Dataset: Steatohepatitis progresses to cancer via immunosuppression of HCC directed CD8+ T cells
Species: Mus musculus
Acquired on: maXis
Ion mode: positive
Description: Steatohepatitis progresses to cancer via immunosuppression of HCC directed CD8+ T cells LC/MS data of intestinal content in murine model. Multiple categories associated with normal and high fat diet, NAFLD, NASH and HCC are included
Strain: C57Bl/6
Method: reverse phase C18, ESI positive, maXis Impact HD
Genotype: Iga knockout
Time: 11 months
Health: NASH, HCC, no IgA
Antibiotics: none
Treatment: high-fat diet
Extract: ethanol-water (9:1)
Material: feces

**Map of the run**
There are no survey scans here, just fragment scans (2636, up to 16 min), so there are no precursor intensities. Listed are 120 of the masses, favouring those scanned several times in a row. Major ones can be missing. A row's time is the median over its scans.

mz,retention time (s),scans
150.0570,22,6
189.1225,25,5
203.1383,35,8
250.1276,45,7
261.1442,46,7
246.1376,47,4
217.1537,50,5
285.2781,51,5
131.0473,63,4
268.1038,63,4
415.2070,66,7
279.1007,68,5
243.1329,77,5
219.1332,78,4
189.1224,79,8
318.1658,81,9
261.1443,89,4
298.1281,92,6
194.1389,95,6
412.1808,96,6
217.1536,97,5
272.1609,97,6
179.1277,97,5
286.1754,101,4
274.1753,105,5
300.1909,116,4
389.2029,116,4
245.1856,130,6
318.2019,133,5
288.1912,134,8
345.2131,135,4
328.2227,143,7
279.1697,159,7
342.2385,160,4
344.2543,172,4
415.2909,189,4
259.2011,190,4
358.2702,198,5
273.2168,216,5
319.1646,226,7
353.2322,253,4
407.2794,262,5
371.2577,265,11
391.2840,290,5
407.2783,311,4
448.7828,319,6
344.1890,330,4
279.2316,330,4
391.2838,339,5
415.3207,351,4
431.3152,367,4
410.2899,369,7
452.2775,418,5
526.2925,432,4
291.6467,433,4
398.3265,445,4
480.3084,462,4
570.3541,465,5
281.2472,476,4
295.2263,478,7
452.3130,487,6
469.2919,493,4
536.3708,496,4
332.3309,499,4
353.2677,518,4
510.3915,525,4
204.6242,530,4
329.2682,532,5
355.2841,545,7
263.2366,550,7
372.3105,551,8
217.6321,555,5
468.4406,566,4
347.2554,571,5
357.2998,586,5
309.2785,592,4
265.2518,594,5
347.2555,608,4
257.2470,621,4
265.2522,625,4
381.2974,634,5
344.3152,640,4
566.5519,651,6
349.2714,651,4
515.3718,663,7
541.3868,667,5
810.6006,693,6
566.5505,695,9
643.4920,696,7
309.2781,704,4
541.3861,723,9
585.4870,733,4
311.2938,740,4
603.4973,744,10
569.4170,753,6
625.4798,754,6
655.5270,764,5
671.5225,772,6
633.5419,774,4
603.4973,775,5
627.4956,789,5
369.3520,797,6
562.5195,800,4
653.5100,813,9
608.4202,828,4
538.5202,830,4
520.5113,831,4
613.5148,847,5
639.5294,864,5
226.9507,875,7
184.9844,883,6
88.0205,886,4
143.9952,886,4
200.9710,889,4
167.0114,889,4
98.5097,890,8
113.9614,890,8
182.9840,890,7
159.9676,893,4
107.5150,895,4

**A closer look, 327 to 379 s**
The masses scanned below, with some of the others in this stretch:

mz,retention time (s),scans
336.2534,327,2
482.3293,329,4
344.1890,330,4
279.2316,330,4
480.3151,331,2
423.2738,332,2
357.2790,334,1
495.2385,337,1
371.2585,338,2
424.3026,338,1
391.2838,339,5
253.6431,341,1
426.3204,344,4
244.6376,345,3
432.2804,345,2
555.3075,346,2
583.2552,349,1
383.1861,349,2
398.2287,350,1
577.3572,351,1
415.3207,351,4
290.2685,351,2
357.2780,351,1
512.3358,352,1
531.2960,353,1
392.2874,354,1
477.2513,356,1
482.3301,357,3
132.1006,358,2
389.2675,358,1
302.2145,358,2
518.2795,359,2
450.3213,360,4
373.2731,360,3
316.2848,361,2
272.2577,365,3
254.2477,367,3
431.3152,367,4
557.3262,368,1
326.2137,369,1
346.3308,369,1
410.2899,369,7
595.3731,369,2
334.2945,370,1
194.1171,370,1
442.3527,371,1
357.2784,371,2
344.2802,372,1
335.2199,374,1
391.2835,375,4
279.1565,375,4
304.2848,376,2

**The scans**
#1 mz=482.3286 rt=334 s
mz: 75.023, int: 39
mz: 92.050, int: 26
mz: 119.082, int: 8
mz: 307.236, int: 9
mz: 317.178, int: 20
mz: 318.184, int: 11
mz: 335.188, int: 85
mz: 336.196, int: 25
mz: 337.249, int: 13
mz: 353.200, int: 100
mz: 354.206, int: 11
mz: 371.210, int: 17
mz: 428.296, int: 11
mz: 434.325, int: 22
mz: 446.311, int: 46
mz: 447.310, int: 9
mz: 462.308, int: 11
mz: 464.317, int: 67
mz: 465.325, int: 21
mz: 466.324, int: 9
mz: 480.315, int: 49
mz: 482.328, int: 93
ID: Likely formula C27H47NO4S ([M+H]+, ion C27H48NO4S+). Confidence 0.94. Likely class: Steroids and steroid derivatives.
Peak formulas, by exact mass: 92.050: C6H6N+; 317.178: C16H29O4S+; 336.196: C19H30NO2S+; 353.200: C19H31NO3S+•; 371.210: C19H33NO4S+•; 428.296: C27H42NOS+ (3 H2O lost); 434.325: C26H44NO4+ (CH4S lost); 464.317: C27H46NO3S+ (H2O lost); 465.325: C27H47NO3S+•; 482.328: C27H48NO4S+ precursor
Chance of each structure for C27H47NO4S [M+H]+: 0.26 CSCCNC(=O)CCC(C)C1CCC2C3C(O)C(O)C4CC(O)CCC4(C)C3CCC12C; 0.11 CSCCNC(=O)CCC(C)C1CCC2C3C(O)CC4CC(O)CCC4(C)C3CC(O)C12C; 0.07 CSCCNC1CCC2(C)C(C1)CC(O)C1C2CC(O)C2(C)C(C(C)CCC(=O)O)CCC12; 0.56 none of these

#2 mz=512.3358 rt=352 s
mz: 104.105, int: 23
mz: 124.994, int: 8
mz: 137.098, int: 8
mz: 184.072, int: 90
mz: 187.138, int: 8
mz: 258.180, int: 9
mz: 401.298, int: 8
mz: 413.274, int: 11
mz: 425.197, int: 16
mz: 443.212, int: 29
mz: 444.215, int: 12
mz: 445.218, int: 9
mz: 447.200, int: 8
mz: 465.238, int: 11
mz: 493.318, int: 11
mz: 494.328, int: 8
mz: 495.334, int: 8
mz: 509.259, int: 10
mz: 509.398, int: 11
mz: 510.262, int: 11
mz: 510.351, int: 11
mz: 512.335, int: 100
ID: Tentative composition C24H51NO8P+.

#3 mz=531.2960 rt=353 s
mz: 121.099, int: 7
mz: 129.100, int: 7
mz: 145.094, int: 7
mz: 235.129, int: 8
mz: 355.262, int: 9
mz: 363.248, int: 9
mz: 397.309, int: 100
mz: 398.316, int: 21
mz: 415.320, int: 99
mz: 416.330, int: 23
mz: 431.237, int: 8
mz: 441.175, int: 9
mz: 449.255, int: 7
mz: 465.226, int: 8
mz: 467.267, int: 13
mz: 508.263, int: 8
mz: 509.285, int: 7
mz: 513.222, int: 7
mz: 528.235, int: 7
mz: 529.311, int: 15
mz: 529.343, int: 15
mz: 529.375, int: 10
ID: Tentative composition C27H47O8S+. Much of the strong signal is not assigned to this ion.

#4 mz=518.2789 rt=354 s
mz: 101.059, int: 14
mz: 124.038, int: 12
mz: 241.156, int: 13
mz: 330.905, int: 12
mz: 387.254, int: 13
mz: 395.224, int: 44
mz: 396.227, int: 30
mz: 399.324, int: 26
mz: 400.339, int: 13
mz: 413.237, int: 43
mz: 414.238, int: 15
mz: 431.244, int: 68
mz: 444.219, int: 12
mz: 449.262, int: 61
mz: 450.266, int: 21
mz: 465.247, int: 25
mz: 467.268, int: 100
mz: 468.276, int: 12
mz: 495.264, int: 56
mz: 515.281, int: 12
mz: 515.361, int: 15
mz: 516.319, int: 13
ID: Tentative formulas, best first: C25H46NO6P2+ 0.20. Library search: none.

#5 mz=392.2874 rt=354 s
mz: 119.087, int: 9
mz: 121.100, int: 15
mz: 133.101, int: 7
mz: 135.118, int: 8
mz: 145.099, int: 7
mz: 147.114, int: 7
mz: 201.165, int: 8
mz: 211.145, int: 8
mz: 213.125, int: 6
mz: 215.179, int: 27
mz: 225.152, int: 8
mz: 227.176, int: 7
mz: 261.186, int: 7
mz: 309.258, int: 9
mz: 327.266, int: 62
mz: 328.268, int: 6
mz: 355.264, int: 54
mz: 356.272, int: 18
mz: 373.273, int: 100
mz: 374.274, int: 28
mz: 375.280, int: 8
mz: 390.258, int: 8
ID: Likely formula C24H38O4 ([M+H]+, ion C24H39O4+). Confidence 0.79. Likely class: Steroids and steroid derivatives. The selected precursor is its M+1 isotope peak.

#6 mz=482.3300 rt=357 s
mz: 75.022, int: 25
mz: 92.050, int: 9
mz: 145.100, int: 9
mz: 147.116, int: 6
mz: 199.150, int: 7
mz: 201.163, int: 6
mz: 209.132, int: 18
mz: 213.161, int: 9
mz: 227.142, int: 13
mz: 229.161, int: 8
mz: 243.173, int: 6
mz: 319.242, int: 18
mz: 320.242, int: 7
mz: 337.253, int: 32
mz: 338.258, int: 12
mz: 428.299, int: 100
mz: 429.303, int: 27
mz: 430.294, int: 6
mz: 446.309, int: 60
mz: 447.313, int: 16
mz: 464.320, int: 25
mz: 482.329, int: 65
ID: Tentatively CSCCNC(=O)CCC(C)C1CCC2C3C(O)CC4CC(O)CCC4(C)C3CC(O)C12C or a related isomer (C27H47NO4S, [M+H]+). Confidence 0.52. Likely class: Steroids and steroid derivatives.
Peak formulas, by exact mass: 145.100: C11H13+; 147.116: C11H15+; 199.150: C12H23S+; 201.163: C15H21+; 209.132: C16H17+; 227.142: C16H19O+; 229.161: C13H25OS+; 243.173: C17H23O+; 428.299: C27H42NOS+ (3 H2O lost); 430.294: C23H44NO4S+ (C4H4 lost); 446.309: C27H44NO2S+ (2 H2O lost); 464.320: C27H46NO3S+ (H2O lost); 482.329: C27H48NO4S+ precursor
Chance of each structure for C27H47NO4S [M+H]+: 0.41 CSCCNC(=O)CCC(C)C1CCC2C3C(O)CC4CC(O)CCC4(C)C3CC(O)C12C; 0.12 CSCCNC(=O)CCC(C)C1CCC2C3C(O)C(O)C4CC(O)CCC4(C)C3CCC12C; 0.47 none of these

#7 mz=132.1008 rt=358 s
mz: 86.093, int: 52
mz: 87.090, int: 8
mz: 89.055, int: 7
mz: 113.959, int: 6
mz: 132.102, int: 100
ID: Tentative composition C6H14NO2+. This scan alone may not settle the call.

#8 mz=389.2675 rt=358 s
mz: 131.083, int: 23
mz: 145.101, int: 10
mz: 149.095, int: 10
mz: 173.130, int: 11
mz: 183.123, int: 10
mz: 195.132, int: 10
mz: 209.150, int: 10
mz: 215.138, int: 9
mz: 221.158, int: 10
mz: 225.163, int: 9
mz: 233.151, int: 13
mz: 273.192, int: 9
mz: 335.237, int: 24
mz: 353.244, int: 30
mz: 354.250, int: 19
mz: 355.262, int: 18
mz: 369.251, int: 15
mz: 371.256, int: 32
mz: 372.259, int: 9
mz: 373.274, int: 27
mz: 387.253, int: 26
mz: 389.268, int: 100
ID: Ion formula C24H37O4+; adduct and structure open.

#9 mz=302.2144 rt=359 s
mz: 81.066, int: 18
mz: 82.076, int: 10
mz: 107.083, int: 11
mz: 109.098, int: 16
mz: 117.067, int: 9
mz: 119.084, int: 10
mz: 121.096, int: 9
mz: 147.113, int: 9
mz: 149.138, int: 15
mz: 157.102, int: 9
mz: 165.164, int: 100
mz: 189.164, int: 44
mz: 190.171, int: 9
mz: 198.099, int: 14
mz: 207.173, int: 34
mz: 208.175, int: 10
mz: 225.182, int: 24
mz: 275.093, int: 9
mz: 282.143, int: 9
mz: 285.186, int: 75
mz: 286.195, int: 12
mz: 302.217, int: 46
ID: Tentative composition C16H32NO2S+. This scan alone may not settle the call. Confidence 0.80.
Peak formulas, by exact mass: 165.164: C12H21+; 189.164: C14H21+; 207.173: C14H23O+; 285.186: C16H29O2S+ (NH3 lost); 302.217: C16H32NO2S+ precursor

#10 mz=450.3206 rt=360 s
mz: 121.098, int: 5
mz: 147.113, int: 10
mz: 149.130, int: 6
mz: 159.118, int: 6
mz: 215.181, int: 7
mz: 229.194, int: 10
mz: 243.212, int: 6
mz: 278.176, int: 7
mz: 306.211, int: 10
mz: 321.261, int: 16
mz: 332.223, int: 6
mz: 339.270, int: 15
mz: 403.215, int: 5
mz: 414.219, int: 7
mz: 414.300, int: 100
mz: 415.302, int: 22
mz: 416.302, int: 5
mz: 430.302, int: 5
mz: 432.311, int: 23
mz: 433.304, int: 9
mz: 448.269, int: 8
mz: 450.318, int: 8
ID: Tentatively glycodeoxycholic acid, CC(CCC(=O)NCC(=O)O)C1CCC2C3CCC4CC(O)CCC4(C)C3CC(O)C12C (C26H43NO5, [M+H]+). Confidence 0.56. Likely class: Steroids and steroid derivatives.
Peak formulas, by exact mass: 229.194: C17H25+; 321.261: C17H37O5+; 332.223: C20H30NO3+; 414.300: C26H40NO3+ (2 H2O lost); 432.311: C26H42NO4+ (H2O lost); 450.318: C26H44NO5+ precursor
Chance of each structure for C26H43NO5 [M+H]+: 0.56 glycodeoxycholic acid, CC(CCC(=O)NCC(=O)O)C1CCC2C3CCC4CC(O)CCC4(C)C3CC(O)C12C; 0.11 Glycohyodeoxycholic acid, CC(CCC(=O)NCC(=O)O)C1CCC2C3CC(O)C4CC(O)CCC4(C)C3CCC12C; 0.33 none of these

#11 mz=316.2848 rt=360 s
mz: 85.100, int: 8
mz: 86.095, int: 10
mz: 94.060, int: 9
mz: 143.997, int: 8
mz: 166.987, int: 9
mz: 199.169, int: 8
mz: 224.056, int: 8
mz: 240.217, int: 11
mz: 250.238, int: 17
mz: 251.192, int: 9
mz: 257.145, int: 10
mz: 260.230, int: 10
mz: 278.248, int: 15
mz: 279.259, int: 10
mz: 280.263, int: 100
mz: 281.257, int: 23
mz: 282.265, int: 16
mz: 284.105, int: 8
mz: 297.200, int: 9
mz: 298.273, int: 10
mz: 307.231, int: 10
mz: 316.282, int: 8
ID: Ion formula C18H38NO3+; adduct and structure open. Confidence 0.96.
Peak formulas, by exact mass: 85.100: C6H13+; 199.169: C12H23O2+; 280.263: C18H34NO+ (2 H2O lost); 298.273: C18H36NO2+ (H2O lost); 316.282: C18H38NO3+ precursor
Chance of each structure: 0.11 FA 18:1+1O, CCCCCCCCC1OC1CCCCCCCC(=O)O as [M+NH4]+; 0.04 CCCCCCCCCCCCCC(O)CC(=O)NCCO as [M+H]+ (in silico); 0.85 none of these

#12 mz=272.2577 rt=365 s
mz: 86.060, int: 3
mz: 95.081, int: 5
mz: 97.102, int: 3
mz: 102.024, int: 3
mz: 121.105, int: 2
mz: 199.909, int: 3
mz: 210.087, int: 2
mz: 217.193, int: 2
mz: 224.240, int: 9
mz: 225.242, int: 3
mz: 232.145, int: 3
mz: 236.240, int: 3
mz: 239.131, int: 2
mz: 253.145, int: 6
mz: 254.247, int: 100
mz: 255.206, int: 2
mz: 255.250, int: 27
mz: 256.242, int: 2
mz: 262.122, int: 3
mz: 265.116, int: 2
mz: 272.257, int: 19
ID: Likely formula C16H33NO2 ([M+H]+, ion C16H34NO2+). This scan alone may not settle the call. Confidence 0.74.
Peak formulas, by exact mass: 254.247: C16H32NO+ (H2O lost); 272.257: C16H34NO2+ precursor

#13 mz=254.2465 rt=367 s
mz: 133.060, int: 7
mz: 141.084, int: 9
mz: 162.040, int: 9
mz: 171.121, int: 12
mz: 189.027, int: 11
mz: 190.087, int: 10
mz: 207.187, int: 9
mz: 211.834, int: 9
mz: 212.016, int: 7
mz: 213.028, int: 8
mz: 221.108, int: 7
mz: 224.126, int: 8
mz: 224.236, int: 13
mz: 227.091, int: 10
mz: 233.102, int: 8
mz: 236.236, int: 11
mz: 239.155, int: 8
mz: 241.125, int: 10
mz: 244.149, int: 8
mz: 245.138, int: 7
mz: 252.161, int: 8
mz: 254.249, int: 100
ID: Tentative composition C16H32NO+. This scan alone may not settle the call.

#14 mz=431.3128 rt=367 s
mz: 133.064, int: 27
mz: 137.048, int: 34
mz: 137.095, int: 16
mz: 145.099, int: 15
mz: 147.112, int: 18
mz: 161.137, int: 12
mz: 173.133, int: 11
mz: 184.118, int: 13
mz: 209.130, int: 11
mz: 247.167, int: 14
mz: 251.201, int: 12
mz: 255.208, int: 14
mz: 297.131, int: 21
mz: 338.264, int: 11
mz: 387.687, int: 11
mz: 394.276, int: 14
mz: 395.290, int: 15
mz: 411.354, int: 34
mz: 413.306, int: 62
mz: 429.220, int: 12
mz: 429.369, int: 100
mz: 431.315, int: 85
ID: Ion formula C27H43O4+; adduct and structure open. This scan alone may not settle the call. Much of the strong signal is not assigned to this ion.

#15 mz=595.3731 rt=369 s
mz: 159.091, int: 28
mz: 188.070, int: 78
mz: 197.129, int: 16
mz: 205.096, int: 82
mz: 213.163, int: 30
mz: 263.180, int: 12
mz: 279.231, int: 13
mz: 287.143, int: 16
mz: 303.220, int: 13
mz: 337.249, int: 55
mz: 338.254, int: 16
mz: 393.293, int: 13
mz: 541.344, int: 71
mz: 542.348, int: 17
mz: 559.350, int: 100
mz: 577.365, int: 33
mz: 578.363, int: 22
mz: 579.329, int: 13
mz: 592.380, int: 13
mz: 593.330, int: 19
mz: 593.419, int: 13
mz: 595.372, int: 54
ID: Tentatively Trp-CA, CC(CCC(=O)NC(Cc1c[nH]c2ccccc12)C(=O)O)C1CCC2C3C(O)CC4CC(O)CCC4(C)C3CC(O)C12C (C35H50N2O6, [M+H]+). Confidence 0.64. Likely class: Steroids and steroid derivatives.
Peak formulas, by exact mass: 159.091: C10H11N2+; 188.070: C11H10NO2+; 197.129: C10H17N2O2+; 205.096: C11H13N2O2+; 213.163: C16H21+; 279.231: C18H31O2+; 287.143: C21H19O+; 303.220: C19H29NO2+•; 393.293: C19H41N2O6+; 541.344: C35H45N2O3+ (3 H2O lost); 559.350: C35H47N2O4+ (2 H2O lost); 595.372: C35H51N2O6+ precursor
Chance of each structure for C35H50N2O6 [M+H]+: 0.64 Trp-CA, CC(CCC(=O)NC(Cc1c[nH]c2ccccc12)C(=O)O)C1CCC2C3C(O)CC4CC(O)CCC4(C)C3CC(O)C12C; 0.04 CC(CCC(=O)n1cc(CC(N)C(=O)O)c2ccccc21)C1CCC2C3C(O)CC4CC(O)CCC4(C)C3CC(O)C12C; 0.32 none of these

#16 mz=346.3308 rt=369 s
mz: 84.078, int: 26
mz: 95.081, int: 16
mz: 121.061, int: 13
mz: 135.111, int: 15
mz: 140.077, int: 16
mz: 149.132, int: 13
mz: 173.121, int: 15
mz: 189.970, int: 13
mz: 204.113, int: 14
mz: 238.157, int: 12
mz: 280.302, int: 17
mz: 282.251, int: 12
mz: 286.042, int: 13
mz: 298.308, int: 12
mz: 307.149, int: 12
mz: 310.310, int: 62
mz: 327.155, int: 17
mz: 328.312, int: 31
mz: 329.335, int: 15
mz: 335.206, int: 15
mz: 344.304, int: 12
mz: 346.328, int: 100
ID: Tentative composition C20H44NO3+.

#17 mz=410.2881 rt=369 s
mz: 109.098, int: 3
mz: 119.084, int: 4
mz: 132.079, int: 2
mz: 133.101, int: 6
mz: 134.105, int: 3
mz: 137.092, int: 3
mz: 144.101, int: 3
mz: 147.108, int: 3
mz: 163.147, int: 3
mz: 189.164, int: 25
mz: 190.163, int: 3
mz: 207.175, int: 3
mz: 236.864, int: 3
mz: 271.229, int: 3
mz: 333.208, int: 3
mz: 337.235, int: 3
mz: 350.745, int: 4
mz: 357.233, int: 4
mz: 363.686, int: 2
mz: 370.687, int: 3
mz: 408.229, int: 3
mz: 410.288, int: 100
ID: Tentative composition C23H40NO5+. This scan alone may not settle the call. Confidence 0.81.
Peak formulas, by exact mass: 133.101: C10H13+; 144.101: C7H14NO2+; 163.147: C12H19+; 189.164: C14H21+; 271.229: C19H29N+•; 337.235: C20H33O4+ (C3H7NO lost); 410.288: C23H40NO5+ precursor

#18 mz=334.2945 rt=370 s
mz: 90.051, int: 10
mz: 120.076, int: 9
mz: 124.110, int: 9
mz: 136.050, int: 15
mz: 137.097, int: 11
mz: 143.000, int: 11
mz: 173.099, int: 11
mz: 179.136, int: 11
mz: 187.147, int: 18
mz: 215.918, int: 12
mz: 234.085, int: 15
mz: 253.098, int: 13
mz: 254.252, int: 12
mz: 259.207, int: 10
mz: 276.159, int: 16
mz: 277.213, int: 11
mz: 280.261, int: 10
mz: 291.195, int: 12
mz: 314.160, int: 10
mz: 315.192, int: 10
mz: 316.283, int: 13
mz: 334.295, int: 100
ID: Tentative composition C18H40NO4+. This scan alone may not settle the call. Much of the strong signal is not assigned to this ion.

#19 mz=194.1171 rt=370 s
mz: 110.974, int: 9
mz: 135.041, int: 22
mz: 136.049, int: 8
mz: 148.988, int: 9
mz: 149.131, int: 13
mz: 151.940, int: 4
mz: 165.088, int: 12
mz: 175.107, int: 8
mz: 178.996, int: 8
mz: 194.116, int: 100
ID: Tentative composition C11H16NO2+.

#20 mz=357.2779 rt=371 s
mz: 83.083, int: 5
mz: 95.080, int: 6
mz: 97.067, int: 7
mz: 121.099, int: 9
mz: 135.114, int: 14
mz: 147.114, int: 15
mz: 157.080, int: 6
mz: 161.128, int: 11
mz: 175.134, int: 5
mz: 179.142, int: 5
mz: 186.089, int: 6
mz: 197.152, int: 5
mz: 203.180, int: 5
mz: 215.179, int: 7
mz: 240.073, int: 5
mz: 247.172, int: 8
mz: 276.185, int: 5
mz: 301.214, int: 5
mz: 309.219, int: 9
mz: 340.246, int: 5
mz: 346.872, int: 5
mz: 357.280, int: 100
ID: Ion formula C24H37O2+; adduct and structure open. This scan alone may not settle the call.

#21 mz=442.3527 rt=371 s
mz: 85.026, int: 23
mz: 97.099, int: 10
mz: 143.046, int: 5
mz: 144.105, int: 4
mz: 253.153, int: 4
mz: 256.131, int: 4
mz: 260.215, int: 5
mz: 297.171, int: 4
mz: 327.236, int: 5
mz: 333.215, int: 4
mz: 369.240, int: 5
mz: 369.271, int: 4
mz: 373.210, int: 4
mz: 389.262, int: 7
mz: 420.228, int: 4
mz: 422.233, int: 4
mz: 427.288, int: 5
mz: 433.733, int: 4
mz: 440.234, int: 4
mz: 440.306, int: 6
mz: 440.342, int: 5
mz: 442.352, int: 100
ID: Tentative composition C25H48NO5+. This scan alone may not settle the call.

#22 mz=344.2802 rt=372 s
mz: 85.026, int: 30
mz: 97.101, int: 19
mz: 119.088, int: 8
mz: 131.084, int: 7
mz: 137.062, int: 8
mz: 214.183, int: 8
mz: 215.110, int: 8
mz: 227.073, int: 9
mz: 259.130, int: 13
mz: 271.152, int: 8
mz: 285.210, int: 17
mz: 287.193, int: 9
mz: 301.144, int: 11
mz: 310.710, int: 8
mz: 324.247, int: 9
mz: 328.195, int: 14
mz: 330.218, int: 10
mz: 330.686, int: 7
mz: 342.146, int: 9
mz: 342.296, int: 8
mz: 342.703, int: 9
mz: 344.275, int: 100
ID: By mass alone: 97.101 C7H13+. No confident formula. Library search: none.

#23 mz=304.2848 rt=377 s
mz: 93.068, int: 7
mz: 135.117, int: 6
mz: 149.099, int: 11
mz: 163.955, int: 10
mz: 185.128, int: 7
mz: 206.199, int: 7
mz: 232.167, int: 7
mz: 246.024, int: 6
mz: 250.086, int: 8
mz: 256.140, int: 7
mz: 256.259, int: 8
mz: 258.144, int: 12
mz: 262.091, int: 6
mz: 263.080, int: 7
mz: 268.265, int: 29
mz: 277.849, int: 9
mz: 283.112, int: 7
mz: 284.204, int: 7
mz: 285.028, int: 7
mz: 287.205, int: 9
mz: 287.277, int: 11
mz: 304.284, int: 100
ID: Ion formula C17H38NO3+; adduct and structure open. This scan alone may not settle the call.

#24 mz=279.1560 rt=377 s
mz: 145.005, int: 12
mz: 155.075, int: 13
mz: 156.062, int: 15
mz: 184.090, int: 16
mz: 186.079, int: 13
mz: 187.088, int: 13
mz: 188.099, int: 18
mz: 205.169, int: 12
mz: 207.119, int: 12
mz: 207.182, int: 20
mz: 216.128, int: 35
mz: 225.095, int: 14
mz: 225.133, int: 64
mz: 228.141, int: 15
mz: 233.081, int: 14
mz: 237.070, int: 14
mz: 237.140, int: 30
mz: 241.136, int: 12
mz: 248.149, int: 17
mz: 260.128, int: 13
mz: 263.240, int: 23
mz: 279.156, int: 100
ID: Tentative composition C14H24NaO4+. This scan alone may not settle the call. Much of the strong signal is not assigned to this ion.

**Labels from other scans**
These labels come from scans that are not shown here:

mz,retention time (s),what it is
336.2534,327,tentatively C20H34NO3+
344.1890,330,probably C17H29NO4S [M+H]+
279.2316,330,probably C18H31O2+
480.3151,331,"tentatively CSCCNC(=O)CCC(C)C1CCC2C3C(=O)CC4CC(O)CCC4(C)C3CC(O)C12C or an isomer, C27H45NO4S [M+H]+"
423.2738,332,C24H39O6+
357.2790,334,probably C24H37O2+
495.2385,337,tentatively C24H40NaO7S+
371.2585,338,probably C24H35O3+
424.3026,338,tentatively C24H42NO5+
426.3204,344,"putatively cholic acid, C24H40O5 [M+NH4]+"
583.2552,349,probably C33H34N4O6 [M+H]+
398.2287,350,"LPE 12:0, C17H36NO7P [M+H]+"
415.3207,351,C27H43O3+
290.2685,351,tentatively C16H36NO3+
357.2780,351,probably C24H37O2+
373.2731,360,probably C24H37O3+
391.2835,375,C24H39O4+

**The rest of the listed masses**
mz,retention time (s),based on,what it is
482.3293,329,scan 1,probably C27H47NO4S [M+H]+
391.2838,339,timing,probably [M+H-H2O]+ of the molecule that gives 426.3204 (putatively cholic acid)
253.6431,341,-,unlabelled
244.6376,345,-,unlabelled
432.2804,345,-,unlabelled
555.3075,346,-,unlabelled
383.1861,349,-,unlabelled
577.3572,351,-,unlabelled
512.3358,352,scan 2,tentatively C24H51NO8P+
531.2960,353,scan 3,tentatively C27H47O8S+ (the spectrum may be mixed)
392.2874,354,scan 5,perhaps an isotope peak of C24H39O4+
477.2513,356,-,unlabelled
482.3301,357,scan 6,"tentatively CSCCNC(=O)CCC(C)C1CCC2C3C(O)CC4CC(O)CCC4(C)C3CC(O)C12C or an isomer, C27H47NO4S [M+H]+"
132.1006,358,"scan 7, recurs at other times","tentatively C6H14NO2+ (perhaps background, or a peak's tail)"
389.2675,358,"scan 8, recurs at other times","probably C24H37O4+ (perhaps background, or a peak's tail)"
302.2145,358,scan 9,tentatively C16H32NO2S+
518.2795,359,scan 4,unlabelled
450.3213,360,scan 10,"tentatively glycodeoxycholic acid, C26H43NO5 [M+H]+"
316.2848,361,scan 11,C18H38NO3+
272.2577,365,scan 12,probably C16H33NO2 [M+H]+
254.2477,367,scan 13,tentatively C16H32NO+
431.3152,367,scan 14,probably C27H43O4+ (the spectrum may be mixed)
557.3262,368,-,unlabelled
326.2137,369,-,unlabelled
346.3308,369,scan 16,tentatively C20H44NO3+
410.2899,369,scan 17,tentatively C23H40NO5+
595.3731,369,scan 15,"tentatively Trp-CA, C35H50N2O6 [M+H]+"
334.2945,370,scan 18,tentatively C18H40NO4+ (the spectrum may be mixed)
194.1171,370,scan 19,tentatively C11H16NO2+
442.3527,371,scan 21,tentatively C25H48NO5+
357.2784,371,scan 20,probably C24H37O2+
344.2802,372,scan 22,unlabelled
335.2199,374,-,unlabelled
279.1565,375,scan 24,tentatively C14H24NaO4+ (the spectrum may be mixed)
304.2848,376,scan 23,probably C17H38NO3+

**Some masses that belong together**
- At 344 s, 2 masses probably come from one molecule, putatively cholic acid (C24H40O5): 426.3204 [M+NH4]+ and 391.2838 [M+H-H2O]+.